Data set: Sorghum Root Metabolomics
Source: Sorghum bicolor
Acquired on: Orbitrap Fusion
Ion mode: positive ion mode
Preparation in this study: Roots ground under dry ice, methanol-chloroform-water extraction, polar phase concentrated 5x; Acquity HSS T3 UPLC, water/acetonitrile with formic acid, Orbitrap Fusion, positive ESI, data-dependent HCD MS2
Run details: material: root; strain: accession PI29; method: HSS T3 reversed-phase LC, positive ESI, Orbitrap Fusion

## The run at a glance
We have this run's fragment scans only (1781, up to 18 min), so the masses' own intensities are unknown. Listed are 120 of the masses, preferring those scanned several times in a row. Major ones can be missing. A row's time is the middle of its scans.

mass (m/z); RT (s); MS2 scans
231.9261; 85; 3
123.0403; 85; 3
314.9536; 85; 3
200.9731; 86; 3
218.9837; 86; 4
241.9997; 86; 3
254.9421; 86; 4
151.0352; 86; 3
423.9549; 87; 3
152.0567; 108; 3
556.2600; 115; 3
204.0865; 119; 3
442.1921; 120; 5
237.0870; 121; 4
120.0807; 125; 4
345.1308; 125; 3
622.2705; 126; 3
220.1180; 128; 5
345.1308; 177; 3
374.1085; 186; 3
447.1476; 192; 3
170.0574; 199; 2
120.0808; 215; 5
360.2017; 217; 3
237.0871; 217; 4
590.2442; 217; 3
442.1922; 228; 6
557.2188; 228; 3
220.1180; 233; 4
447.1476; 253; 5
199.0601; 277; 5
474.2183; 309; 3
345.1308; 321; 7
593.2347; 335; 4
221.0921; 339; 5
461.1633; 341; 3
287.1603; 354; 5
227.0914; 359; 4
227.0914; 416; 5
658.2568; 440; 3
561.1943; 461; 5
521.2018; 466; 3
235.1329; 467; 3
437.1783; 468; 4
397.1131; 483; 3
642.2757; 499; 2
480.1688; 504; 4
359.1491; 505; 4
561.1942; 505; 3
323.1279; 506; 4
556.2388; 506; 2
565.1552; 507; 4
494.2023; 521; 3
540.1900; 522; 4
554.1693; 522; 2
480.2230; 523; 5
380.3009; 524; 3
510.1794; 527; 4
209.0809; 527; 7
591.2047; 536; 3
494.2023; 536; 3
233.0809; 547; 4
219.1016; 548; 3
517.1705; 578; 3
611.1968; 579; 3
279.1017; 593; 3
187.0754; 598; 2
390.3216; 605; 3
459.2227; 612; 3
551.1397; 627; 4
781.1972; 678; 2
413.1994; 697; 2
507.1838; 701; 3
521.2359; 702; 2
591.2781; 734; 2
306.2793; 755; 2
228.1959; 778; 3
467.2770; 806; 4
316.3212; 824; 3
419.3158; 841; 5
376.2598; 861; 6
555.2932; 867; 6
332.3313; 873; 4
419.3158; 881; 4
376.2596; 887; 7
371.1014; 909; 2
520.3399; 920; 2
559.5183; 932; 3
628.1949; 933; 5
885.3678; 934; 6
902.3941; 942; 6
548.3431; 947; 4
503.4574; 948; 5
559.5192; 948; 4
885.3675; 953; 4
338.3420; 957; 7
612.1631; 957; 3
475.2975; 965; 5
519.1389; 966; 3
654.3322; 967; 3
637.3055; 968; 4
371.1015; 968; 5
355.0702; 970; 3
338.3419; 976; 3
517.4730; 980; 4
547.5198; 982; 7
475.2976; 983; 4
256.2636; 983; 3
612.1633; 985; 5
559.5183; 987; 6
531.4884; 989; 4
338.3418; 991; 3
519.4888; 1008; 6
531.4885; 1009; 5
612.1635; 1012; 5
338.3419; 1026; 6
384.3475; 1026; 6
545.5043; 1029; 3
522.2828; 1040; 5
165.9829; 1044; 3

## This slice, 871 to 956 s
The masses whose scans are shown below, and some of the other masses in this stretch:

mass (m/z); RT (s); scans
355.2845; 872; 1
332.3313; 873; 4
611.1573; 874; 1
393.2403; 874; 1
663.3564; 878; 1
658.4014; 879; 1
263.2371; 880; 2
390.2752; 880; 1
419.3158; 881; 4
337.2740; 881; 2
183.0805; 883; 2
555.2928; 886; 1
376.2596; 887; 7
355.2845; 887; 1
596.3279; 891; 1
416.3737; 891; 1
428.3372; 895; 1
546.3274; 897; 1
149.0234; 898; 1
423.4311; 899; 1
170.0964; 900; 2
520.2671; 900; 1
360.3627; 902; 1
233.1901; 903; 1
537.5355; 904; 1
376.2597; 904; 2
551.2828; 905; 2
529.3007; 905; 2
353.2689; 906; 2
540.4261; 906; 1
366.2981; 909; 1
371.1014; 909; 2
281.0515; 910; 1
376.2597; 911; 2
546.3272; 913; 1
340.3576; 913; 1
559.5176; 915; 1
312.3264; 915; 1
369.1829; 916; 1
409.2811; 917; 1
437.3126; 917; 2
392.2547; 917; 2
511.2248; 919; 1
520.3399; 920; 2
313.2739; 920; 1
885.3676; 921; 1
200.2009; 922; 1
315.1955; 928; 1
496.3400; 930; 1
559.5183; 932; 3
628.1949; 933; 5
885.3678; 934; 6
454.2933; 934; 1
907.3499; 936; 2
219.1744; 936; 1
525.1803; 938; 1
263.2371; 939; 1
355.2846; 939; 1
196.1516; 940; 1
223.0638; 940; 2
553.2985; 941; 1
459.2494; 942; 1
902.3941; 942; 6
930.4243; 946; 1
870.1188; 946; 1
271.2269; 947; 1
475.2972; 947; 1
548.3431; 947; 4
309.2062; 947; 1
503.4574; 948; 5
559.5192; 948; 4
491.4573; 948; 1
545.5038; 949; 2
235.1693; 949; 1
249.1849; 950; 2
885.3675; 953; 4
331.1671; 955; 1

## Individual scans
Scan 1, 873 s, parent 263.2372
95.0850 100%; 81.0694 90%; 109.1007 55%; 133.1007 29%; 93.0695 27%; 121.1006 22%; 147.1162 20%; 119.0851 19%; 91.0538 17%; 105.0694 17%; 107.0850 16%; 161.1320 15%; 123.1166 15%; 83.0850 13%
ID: Composition C18H31O+; not identified further. Confidence 1.00. Likely class: Fatty Acyls.
Peak formulas, by exact mass:
- 81.0694 C6H9+ (C12H22O lost)
- 83.0850 C6H11+ (C12H20O lost)
- 91.0538 C7H7+ (C11H24O lost)
- 93.0695 C7H9+ (C11H22O lost)
- 95.0850 C7H11+ (C11H20O lost)
- 105.0694 C8H9+ (C10H22O lost)
- 107.0850 C8H11+ (C10H20O lost)
- 109.1007 C8H13+ (C10H18O lost)
- 119.0851 C9H11+ (C9H20O lost)
- 121.1006 C9H13+ (C9H18O lost)
- 123.1166 C9H15+ (C9H16O lost)
- 133.1007 C10H13+ (C8H18O lost)
- 147.1162 C11H15+ (C7H16O lost)
- 161.1320 C12H17+ (C6H14O lost)

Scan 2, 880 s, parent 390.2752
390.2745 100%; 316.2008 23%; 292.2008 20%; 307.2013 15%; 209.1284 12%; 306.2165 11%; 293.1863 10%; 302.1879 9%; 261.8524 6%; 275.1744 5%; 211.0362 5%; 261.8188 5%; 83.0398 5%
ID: Ion C22H36N3O3+, likely [M+H]+ of C22H35N3O3; structure open. Confidence 0.97.
Structure candidates for C22H35N3O3 [M+H]+, most likely first:
- 14% CCC(C)(C)C(=O)Nc1cc(NC(=O)C(C)(C)C)cc(NC(=O)C(C)(C)C)c1
- 9% CC(C)(C)CC(=O)Nc1cc(NC(=O)C(C)(C)C)cc(NC(=O)C(C)(C)C)c1
- 77% something else
Peak formulas, by exact mass:
- 209.1284 C11H17N2O2+ (C11H19NO lost)
- 275.1744 C16H23N2O2+ (C6H13NO lost)
- 292.2008 C16H26N3O2+ (C6H10O lost)
- 306.2165 C17H28N3O2+ (C5H8O lost)
- 307.2013 C17H27N2O3+ (C5H9N lost)
- 316.2008 C18H26N3O2+ (C4H10O lost)
- 390.2745 precursor

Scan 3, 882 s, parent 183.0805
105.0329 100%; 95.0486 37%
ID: Ion C13H11O+, likely [M+H]+ of C13H10O; structure open. Confidence 0.97.
Structure candidates for C13H10O [M+H]+, most likely first:
- 48% Benzophenone, O=C(c1ccccc1)c1ccccc1
- 52% something else
Peak formulas, by exact mass:
- 95.0486 C6H7O+ (C7H4 lost)
- 105.0329 C7H5O+ (C6H6 lost)

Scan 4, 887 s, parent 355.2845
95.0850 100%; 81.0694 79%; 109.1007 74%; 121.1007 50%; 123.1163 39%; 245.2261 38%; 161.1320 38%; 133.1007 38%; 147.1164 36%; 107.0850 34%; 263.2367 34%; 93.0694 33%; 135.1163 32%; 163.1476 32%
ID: Composition C21H39O4+; not identified further. Confidence 1.00.
Peak formulas, by exact mass:
- 81.0694 C6H9+
- 93.0694 C7H9+
- 95.0850 C7H11+
- 107.0850 C8H11+
- 109.1007 C8H13+
- 121.1007 C9H13+
- 123.1163 C9H15+
- 133.1007 C10H13+
- 135.1163 C10H15+
- 147.1164 C11H15+
- 161.1320 C12H17+
- 163.1476 C12H19+ (C9H20O4 lost)
- 245.2261 C18H29+
- 263.2367 C18H31O+ (C3H8O3 lost)

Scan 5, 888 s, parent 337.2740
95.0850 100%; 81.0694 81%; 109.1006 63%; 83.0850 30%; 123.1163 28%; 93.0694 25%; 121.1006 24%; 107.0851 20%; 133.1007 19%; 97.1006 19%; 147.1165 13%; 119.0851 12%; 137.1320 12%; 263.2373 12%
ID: Composition C21H37O3+; not identified further. Confidence 1.00.
Peak formulas, by exact mass:
- 81.0694 C6H9+
- 83.0850 C6H11+
- 93.0694 C7H9+
- 95.0850 C7H11+
- 97.1006 C7H13+
- 107.0851 C8H11+
- 109.1006 C8H13+
- 119.0851 C9H11+
- 121.1006 C9H13+
- 123.1163 C9H15+
- 133.1007 C10H13+
- 137.1320 C10H17+
- 147.1165 C11H15+ (C10H22O3 lost)

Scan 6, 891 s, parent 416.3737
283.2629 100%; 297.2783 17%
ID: Composition C24H50NO4+; not identified further. Confidence 1.00. Likely class: Fatty Acyls.
Peak formulas, by exact mass:
- 283.2629 C18H35O2+ (C6H15NO2 lost)
- 297.2783 C19H37O2+ (C5H13NO2 lost)

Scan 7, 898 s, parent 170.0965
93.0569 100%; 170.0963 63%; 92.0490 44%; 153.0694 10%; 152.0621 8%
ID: Composition C12H12N+; not identified further. Confidence 1.00. Likely class: Benzene and substituted derivatives.
Peak formulas, by exact mass:
- 92.0490 C6H6N+ (C6H6 lost)
- 93.0569 C6H7N+•
- 153.0694 C12H9+ (NH3 lost)
- 170.0963 precursor

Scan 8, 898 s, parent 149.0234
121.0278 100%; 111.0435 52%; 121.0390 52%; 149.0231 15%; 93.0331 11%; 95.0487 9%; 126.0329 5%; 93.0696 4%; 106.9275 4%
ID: Composition C8H5O3+; not identified further. A better scan would help confirm this. Confidence 0.97.
Peak formulas, by exact mass:
- 93.0331 C6H5O+ (C2O2 lost)
- 121.0278 C7H5O2+ (CO lost)
- 149.0231 precursor

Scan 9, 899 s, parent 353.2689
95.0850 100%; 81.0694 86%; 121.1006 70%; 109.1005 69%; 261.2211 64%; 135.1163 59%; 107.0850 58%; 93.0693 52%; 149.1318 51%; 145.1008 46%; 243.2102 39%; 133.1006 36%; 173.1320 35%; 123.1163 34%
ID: Composition C21H37O4+; not identified further. Confidence 1.00. Likely class: Fatty Acyls. Possibly formed in the source.
Peak formulas, by exact mass:
- 81.0694 C6H9+
- 93.0693 C7H9+
- 95.0850 C7H11+
- 107.0850 C8H11+
- 109.1005 C8H13+
- 121.1006 C9H13+
- 123.1163 C9H15+
- 133.1006 C10H13+
- 135.1163 C10H15+
- 145.1008 C11H13+
- 149.1318 C11H17+
- 173.1320 C13H17+
- 243.2102 C18H27+
- 261.2211 C18H29O+ (C3H8O3 lost)

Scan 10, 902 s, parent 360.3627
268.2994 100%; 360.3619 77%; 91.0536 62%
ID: Composition C25H46N+; not identified further. Confidence 1.00. Likely class: Benzene and substituted derivatives.
Peak formulas, by exact mass:
- 91.0536 C7H7+
- 268.2994 C18H38N+ (C7H8 lost)
- 360.3619 precursor

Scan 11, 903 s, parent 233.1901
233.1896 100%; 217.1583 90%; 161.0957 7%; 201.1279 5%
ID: Composition C16H25O+; not identified further. Confidence 0.97.
Peak formulas, by exact mass:
- 161.0957 C11H13O+ (C5H12 lost)
- 217.1583 C15H21O+ (CH4 lost)
- 233.1896 precursor

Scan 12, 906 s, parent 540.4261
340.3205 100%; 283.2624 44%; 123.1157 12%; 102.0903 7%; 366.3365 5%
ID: Ion C31H58NO6+, likely [M+H]+ of C31H57NO6; structure open. Confidence 0.96. Likely class: Fatty Acyls.
Structure candidates for C31H57NO6 [M+H]+, most likely first:
- 23% CCCCCCCCCCCCCCCC(=O)OCCN1C(C)(C)CC(OC(=O)CCC(=O)O)CC1(C)C (in silico)
- 77% something else
Peak formulas, by exact mass:
- 102.0903 C5H12NO+
- 123.1157 C9H15+
- 283.2624 C18H35O2+
- 340.3205 C21H42NO2+

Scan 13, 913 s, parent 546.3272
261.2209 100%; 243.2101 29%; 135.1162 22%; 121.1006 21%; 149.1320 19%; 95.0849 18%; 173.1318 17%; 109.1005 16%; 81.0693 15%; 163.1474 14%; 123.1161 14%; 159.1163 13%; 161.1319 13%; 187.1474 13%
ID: Ion C27H48NO10+, likely [M+NH4]+ of C27H44O10; structure open. Confidence 0.96. Likely class: Fatty Acyls.
Peak formulas, by exact mass:
- 81.0693 C6H9+
- 95.0849 C7H11+
- 109.1005 C8H13+
- 121.1006 C9H13+
- 123.1161 C9H15+
- 135.1162 C10H15+
- 149.1320 C11H17+
- 159.1163 C12H15+
- 161.1319 C12H17+
- 163.1474 C12H19+
- 173.1318 C13H17+
- 187.1474 C14H19+
- 243.2101 C18H27+
- 261.2209 C18H29O+

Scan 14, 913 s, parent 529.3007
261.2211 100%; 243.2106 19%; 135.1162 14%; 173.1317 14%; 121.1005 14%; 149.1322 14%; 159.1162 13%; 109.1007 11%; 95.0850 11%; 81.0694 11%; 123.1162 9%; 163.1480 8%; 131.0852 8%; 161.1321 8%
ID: Ion C27H45O10+, likely [M+H]+ of C27H44O10; structure open. Confidence 0.90.
Peak formulas, by exact mass:
- 81.0694 C6H9+
- 95.0850 C7H11+
- 109.1007 C8H13+
- 121.1005 C9H13+
- 123.1162 C9H15+
- 131.0852 C10H11+
- 135.1162 C10H15+
- 149.1322 C11H17+
- 159.1162 C12H15+
- 161.1321 C12H17+
- 163.1480 C12H19+
- 173.1317 C13H17+
- 243.2106 C18H27+
- 261.2211 C18H29O+

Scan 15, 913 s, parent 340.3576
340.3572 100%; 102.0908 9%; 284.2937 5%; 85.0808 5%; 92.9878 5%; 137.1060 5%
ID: Ion formula probably C22H46NO+.

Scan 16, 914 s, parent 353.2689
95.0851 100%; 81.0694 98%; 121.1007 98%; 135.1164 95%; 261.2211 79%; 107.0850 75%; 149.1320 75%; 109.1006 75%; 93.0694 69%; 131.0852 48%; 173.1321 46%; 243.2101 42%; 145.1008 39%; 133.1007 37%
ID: Composition C21H37O4+; not identified further. Possibly formed in the source. Confidence 1.00.
Peak formulas, by exact mass:
- 81.0694 C6H9+
- 93.0694 C7H9+
- 95.0851 C7H11+
- 107.0850 C8H11+
- 109.1006 C8H13+
- 121.1007 C9H13+
- 131.0852 C10H11+
- 133.1007 C10H13+
- 135.1164 C10H15+
- 145.1008 C11H13+
- 149.1320 C11H17+
- 173.1321 C13H17+
- 243.2101 C18H27+
- 261.2211 C18H29O+ (C3H8O3 lost)

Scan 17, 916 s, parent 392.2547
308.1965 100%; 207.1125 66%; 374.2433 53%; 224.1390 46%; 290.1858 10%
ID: Composition C21H34N3O4+; not identified further. Confidence 1.00. Likely class: Benzene and substituted derivatives.
Peak formulas, by exact mass:
- 207.1125 C11H15N2O2+ (C10H19NO2 lost)
- 224.1390 C11H18N3O2+ (C10H16O2 lost)
- 290.1858 C16H24N3O2+ (C5H10O2 lost)
- 308.1965 C16H26N3O3+ (C5H8O lost)
- 374.2433 C21H32N3O3+ (H2O lost)

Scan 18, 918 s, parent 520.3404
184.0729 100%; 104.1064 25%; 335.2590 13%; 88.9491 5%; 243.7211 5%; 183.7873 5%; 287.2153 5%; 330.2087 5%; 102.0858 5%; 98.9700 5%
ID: Level 3: LPC 18:2 | C26H50NO7P | [M+H]+.
Peak formulas, by exact mass:
- 104.1064 C5H14NO+
- 184.0729 C5H15NO4P+
- 335.2590 C24H33N+•

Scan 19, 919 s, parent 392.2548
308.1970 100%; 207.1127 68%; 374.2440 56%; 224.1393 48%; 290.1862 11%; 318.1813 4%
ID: Ion C21H34N3O4+, likely [M+H]+ of C21H33N3O4; structure open. Confidence 0.96.
Structure candidates for C21H33N3O4 [M+H]+, most likely first:
- 4% CC(C)(C)C(=O)Nc1cc(NC(=O)C(C)(C)C)c(O)c(NC(=O)C(C)(C)C)c1 (in silico)
- 4% CC(C)CC(=O)Nc1cc(NC(=O)CC(C)C)c(O)c(NC(=O)CC(C)C)c1 (in silico)
- 3% CCCCC(=O)Nc1cc(NC(=O)CCCC)c(O)c(NC(=O)CCCC)c1 (in silico)
- 89% something else
Peak formulas, by exact mass:
- 207.1127 C11H15N2O2+ (C10H19NO2 lost)
- 224.1393 C11H18N3O2+ (C10H16O2 lost)
- 308.1970 C18H28O4+•

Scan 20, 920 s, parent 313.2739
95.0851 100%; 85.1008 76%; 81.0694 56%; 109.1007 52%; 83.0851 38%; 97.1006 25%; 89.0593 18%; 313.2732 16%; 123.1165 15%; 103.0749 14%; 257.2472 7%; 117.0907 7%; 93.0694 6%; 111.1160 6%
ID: Composition C19H37O3+; not identified further. Confidence 1.00. Likely class: Glycerolipids.
Peak formulas, by exact mass:
- 81.0694 C6H9+
- 83.0851 C6H11+
- 85.1008 C6H13+
- 93.0694 C7H9+
- 95.0851 C7H11+
- 97.1006 C7H13+
- 103.0749 C5H11O2+
- 109.1007 C8H13+
- 111.1160 C8H15+
- 117.0907 C6H13O2+ (C13H24O lost)
- 123.1165 C9H15+ (C10H22O3 lost)
- 257.2472 C16H33O2+ (C3H4O lost)
- 313.2732 precursor

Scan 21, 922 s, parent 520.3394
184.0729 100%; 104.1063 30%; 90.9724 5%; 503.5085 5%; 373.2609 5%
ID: Lipid: LPC 18:2 (C26H50NO7P, [M+H]+).
Peak formulas, by exact mass:
- 104.1063 C5H14NO+
- 184.0729 C5H15NO4P+

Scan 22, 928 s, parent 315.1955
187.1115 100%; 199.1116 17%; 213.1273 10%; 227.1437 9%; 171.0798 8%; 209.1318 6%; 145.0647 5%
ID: 1,4a-dimethyl-9-oxo-7-propan-2-yl-3,4,10,10a-tetrahydro-2H-phenanthrene-1-carboxylic acid, C20H26O3, [M+H]+, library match (level 2). SMILES CC12CCCC(C)(C(=O)O)C1CC(=O)c1cc(C(C)C)ccc12. (Lipids and lipid-like molecules / Prenol lipids).
Peak formulas, by exact mass:
- 145.0647 C10H9O+ (C10H18O2 lost)
- 171.0798 C12H11O+ (C8H16O2 lost)
- 187.1115 C13H15O+ (C7H12O2 lost)
- 199.1116 C14H15O+ (C6H12O2 lost)
- 209.1318 C16H17+ (C4H10O3 lost)
- 213.1273 C15H17O+ (C5H10O2 lost)

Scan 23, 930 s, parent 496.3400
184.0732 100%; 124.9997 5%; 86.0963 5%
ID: Composition C24H51NO7P+; not identified further. Confidence 1.00. Likely class: Glycerophospholipids.
Peak formulas, by exact mass:
- 86.0963 C5H12N+
- 124.9997 C2H6O4P+
- 184.0732 C5H15NO4P+

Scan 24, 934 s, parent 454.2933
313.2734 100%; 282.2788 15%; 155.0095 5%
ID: LPE 16:0, C21H44NO7P, [M+H]+; lysophosphatidylethanolamine by its class-specific fragments. Branching and the place of the chain on the backbone are not determined.
Peak formulas, by exact mass:
- 155.0095 C3H8O5P+
- 282.2788 C18H36NO+ (C3H9O6P lost)
- 313.2734 C19H37O3+ (C2H8NO4P lost)

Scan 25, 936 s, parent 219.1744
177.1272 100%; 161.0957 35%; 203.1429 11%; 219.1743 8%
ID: Ion C15H23O+, likely [M+H]+ of C15H22O; structure open. Confidence 0.97.
Peak formulas, by exact mass:
- 161.0957 C11H13O+ (C4H10 lost)
- 177.1272 C12H17O+ (C3H6 lost)
- 203.1429 C14H19O+ (CH4 lost)
- 219.1743 precursor

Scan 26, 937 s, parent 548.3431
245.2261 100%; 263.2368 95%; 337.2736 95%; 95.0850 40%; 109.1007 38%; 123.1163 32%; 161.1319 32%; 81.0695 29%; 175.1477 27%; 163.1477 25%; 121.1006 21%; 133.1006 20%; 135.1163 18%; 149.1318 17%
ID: Ion C27H50NO10+, likely [M+NH4]+ of C27H46O10; structure open. Confidence 0.93. Likely class: Fatty Acyls.
Peak formulas, by exact mass:
- 81.0695 C6H9+
- 95.0850 C7H11+
- 109.1007 C8H13+
- 121.1006 C9H13+
- 123.1163 C9H15+
- 133.1006 C10H13+
- 135.1163 C10H15+
- 149.1318 C11H17+
- 161.1319 C12H17+
- 163.1477 C12H19+
- 175.1477 C13H19+
- 245.2261 C18H29+
- 263.2368 C18H31O+

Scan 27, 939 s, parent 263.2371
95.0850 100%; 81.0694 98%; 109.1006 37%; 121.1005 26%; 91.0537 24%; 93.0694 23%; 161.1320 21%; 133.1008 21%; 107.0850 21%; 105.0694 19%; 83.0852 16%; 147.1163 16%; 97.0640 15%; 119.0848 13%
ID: Composition C18H31O+; not identified further. Confidence 1.00. Likely class: Fatty Acyls.
Peak formulas, by exact mass:
- 81.0694 C6H9+ (C12H22O lost)
- 83.0852 C6H11+ (C12H20O lost)
- 91.0537 C7H7+ (C11H24O lost)
- 93.0694 C7H9+ (C11H22O lost)
- 95.0850 C7H11+ (C11H20O lost)
- 97.0640 C6H9O+ (C12H22 lost)
- 105.0694 C8H9+ (C10H22O lost)
- 107.0850 C8H11+ (C10H20O lost)
- 109.1006 C8H13+ (C10H18O lost)
- 119.0848 C9H11+ (C9H20O lost)
- 121.1005 C9H13+ (C9H18O lost)
- 133.1008 C10H13+ (C8H18O lost)
- 147.1163 C11H15+ (C7H16O lost)
- 161.1320 C12H17+ (C6H14O lost)

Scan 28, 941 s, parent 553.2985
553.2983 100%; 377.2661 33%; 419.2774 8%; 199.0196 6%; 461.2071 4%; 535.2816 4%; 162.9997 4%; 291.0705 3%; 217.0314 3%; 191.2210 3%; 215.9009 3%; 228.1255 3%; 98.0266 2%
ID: Ion C27H46NaO10+, likely [M+Na]+ of C27H46O10; structure open. Confidence 0.95.
Structure candidates for C27H46O10 [M+Na]+, most likely first:
- 20% CCCCCC=CCC=CCCCCCCCC(=O)OCC(O)COC1OC(C(=O)O)C(O)C(O)C1O
- 80% something else
Peak formulas, by exact mass:
- 162.9997 C6H4NaO4+
- 199.0196 C6H8NaO6+
- 217.0314 C6H10NaO7+
- 291.0705 C11H15O9+
- 377.2661 C23H37O4+ (C4H9NaO6 lost)
- 419.2774 C25H39O5+
- 553.2983 precursor

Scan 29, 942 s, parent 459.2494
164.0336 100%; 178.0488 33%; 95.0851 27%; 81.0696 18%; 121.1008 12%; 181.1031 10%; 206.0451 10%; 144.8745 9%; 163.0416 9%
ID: Composition C25H35N2O6+; not identified further. Confidence 0.98.
Peak formulas, by exact mass:
- 81.0696 C6H9+
- 95.0851 C7H11+
- 121.1008 C9H13+
- 164.0336 C8H6NO3+
- 178.0488 C9H8NO3+

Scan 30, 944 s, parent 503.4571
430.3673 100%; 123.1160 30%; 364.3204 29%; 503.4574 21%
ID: Ion C32H59N2O2+; neutral C32H58N2O2, RDBE 5; structure open.
Peak formulas, by exact mass:
- 123.1160 C9H15+
- 364.3204 C23H42NO2+ (C9H17N lost)
- 430.3673 C28H48NO2+ (C4H11N lost)
- 503.4574 precursor

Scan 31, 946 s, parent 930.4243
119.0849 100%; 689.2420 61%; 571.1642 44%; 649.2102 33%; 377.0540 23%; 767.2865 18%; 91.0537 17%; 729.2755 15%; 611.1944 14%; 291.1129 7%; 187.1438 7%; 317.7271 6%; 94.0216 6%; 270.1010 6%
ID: Fragments with one fitting formula: 119.0849 C9H11+, 91.0537 C7H7+. Possible markers: 91.0537 (benzyl or tropylium). Formula: undetermined. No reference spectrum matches.

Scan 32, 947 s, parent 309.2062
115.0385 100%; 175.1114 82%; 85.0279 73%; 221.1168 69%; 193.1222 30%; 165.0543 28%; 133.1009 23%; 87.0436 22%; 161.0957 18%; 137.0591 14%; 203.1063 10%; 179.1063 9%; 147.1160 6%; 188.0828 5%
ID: Ion C18H29O4+, likely [M+H]+ of C18H28O4; structure open. Confidence 0.83.
Peak formulas, by exact mass:
- 85.0279 C4H5O2+
- 87.0436 C4H7O2+
- 115.0385 C5H7O3+ (C13H22O lost)
- 133.1009 C10H13+ (C8H16O4 lost)
- 137.0591 C8H9O2+ (C10H20O2 lost)
- 147.1160 C11H15+ (C7H14O4 lost)
- 161.0957 C11H13O+ (C7H16O3 lost)
- 165.0543 C9H9O3+ (C9H20O lost)
- 175.1114 C12H15O+ (C6H14O3 lost)
- 179.1063 C11H15O2+ (C7H14O2 lost)
- 193.1222 C12H17O2+ (C6H12O2 lost)
- 221.1168 C13H17O3+ (C5H12O lost)

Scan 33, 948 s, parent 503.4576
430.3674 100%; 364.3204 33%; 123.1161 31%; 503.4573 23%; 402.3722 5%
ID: Formula C32H58N2O2 ([M+H]+), rings plus double bonds: 5. No structure assigned.
Peak formulas, by exact mass:
- 123.1161 C9H15+
- 364.3204 C23H42NO2+ (C9H17N lost)
- 402.3722 C27H48NO+ (C5H11NO lost)
- 430.3674 C28H48NO2+ (C4H11N lost)
- 503.4573 precursor

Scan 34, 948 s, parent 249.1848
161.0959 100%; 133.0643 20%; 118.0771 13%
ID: Composition C16H25O2+; not identified further. Confidence 0.98. Likely class: Organooxygen compounds.
Peak formulas, by exact mass:
- 118.0771 C9H10+•
- 133.0643 C9H9O+ (C7H16O lost)
- 161.0959 C11H13O+ (C5H12O lost)

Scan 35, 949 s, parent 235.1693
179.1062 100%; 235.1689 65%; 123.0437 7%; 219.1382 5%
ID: Composition C15H23O2+; not identified further. Confidence 1.00.
Peak formulas, by exact mass:
- 123.0437 C7H7O2+ (C8H16 lost)
- 179.1062 C11H15O2+ (C4H8 lost)
- 235.1689 precursor

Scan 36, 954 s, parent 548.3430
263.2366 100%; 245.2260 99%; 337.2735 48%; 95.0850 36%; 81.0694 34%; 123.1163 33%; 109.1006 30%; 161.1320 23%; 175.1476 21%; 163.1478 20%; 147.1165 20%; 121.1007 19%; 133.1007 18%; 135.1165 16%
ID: Ion C27H50NO10+, likely [M+NH4]+ of C27H46O10; structure open. Confidence 0.93. Likely class: Fatty Acyls.
Peak formulas, by exact mass:
- 81.0694 C6H9+
- 95.0850 C7H11+
- 109.1006 C8H13+
- 121.1007 C9H13+
- 123.1163 C9H15+
- 133.1007 C10H13+
- 135.1165 C10H15+
- 147.1165 C11H15+
- 161.1320 C12H17+
- 163.1478 C12H19+
- 175.1476 C13H19+
- 245.2260 C18H29+
- 263.2366 C18H31O+

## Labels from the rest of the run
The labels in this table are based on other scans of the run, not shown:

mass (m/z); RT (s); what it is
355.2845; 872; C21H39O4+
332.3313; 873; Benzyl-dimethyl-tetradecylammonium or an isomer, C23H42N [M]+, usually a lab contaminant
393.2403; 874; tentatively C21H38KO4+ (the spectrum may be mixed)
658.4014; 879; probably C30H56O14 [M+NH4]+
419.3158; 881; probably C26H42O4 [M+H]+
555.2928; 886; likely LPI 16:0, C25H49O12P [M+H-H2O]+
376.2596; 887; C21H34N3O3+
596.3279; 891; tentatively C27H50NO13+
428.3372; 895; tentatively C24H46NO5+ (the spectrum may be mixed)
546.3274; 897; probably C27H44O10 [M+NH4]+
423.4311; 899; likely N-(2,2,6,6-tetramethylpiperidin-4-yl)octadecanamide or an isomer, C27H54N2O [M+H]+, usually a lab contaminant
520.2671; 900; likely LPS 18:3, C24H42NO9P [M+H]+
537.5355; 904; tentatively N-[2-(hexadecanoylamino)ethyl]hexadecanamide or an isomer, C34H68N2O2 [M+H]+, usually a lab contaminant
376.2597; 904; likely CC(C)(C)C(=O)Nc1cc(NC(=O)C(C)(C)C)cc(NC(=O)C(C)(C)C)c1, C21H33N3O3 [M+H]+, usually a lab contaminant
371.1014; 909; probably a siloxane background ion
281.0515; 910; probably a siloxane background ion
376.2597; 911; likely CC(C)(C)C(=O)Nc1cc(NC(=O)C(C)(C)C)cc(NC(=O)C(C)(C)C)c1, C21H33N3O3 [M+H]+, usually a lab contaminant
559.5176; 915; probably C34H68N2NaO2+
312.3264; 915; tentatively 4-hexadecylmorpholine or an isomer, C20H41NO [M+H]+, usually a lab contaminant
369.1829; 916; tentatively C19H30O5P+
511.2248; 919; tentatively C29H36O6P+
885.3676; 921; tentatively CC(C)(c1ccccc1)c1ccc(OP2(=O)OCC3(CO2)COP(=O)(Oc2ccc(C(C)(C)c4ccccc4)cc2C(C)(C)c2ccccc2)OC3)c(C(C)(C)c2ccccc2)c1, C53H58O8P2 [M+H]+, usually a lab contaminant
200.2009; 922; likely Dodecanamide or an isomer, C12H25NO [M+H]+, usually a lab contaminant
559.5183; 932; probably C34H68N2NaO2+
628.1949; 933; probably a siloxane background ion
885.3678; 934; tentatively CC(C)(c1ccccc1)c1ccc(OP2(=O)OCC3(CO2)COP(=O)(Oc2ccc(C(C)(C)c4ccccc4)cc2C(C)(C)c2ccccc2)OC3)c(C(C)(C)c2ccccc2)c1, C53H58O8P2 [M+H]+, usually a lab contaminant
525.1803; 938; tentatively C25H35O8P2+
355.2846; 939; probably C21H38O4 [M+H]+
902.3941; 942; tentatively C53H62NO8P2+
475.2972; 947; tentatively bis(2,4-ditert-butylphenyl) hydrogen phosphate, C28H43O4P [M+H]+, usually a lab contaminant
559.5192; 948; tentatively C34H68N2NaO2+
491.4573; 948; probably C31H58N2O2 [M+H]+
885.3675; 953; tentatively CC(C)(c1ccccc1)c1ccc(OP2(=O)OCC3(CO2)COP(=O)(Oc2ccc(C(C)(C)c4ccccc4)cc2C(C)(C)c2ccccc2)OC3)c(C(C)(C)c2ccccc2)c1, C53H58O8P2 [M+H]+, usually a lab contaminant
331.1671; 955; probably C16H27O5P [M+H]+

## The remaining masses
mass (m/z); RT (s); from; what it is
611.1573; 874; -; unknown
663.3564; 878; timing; probably [M+Na]+ of the molecule that gives 658.4014 (C30H56O14)
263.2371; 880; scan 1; C18H31O+
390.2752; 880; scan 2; probably C22H35N3O3 [M+H]+
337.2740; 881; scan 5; C21H37O3+
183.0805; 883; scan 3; probably C13H10O [M+H]+
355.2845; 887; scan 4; C21H39O4+
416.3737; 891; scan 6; C24H50NO4+
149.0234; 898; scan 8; probably C8H5O3+
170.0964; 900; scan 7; C12H12N+
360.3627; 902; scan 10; C25H46N+
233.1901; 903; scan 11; C16H25O+
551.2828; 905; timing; probably [M+Na]+ of the molecule that gives 529.3007 (C27H44O10)
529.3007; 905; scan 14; probably C27H44O10 [M+H]+
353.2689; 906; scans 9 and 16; C21H37O4+
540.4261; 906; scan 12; probably C31H57NO6 [M+H]+
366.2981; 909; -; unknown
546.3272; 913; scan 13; probably C27H44O10 [M+NH4]+
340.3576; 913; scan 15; tentatively C22H46NO+
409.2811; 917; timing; probably [M+NH4]+ of the molecule that gives 392.2547 (C21H33N3O4)
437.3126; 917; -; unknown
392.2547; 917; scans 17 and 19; probably C21H33N3O4 [M+H]+
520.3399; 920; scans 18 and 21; LPC 18:2, C26H50NO7P [M+H]+
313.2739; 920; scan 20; C19H37O3+
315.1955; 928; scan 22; putatively 1,4a-dimethyl-9-oxo-7-propan-2-yl-3,4,10,10a-tetrahydro-2H-phenanthrene-1-carboxylic acid, C20H26O3 [M+H]+
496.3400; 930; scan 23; C24H51NO7P+
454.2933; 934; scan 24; LPE 16:0, C21H44NO7P [M+H]+
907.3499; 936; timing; probably [M+Na]+ of the molecule that gives 885.3678 (C53H58O8P2), usually a lab contaminant
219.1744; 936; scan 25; probably C15H22O [M+H]+
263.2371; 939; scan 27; C18H31O+
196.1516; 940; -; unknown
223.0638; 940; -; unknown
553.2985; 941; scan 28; probably C27H46O10 [M+Na]+
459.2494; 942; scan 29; C25H35N2O6+
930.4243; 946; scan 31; unknown
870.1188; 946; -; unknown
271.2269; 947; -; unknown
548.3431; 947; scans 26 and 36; probably C27H46O10 [M+NH4]+
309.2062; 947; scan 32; probably C18H28O4 [M+H]+
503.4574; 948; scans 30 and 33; probably C32H58N2O2 [M+H]+
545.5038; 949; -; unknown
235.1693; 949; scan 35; C15H23O2+
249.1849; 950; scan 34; C16H25O2+

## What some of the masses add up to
- At 879 s, 2 masses probably come from one molecule, C30H56O14: 658.4014 [M+NH4]+ and 663.3564 [M+Na]+.
- At 905 s, 2 masses probably come from one molecule, C27H44O10: 529.3007 [M+H]+ and 551.2828 [M+Na]+.
- At 917 s, 2 masses probably come from one molecule, C21H33N3O4: 392.2547 [M+H]+ and 409.2811 [M+NH4]+.
- At 934 s, 2 masses probably come from one molecule, tentatively CC(C)(c1ccccc1)c1ccc(OP2(=O)OCC3(CO2)COP(=O)(Oc2ccc(C(C)(C)c4ccccc4)cc2C(C)(C)c2ccccc2)OC3)c(C(C)(C)c2ccccc2)c1 (C53H58O8P2), usually a lab contaminant: 885.3678 [M+H]+ and 907.3499 [M+Na]+.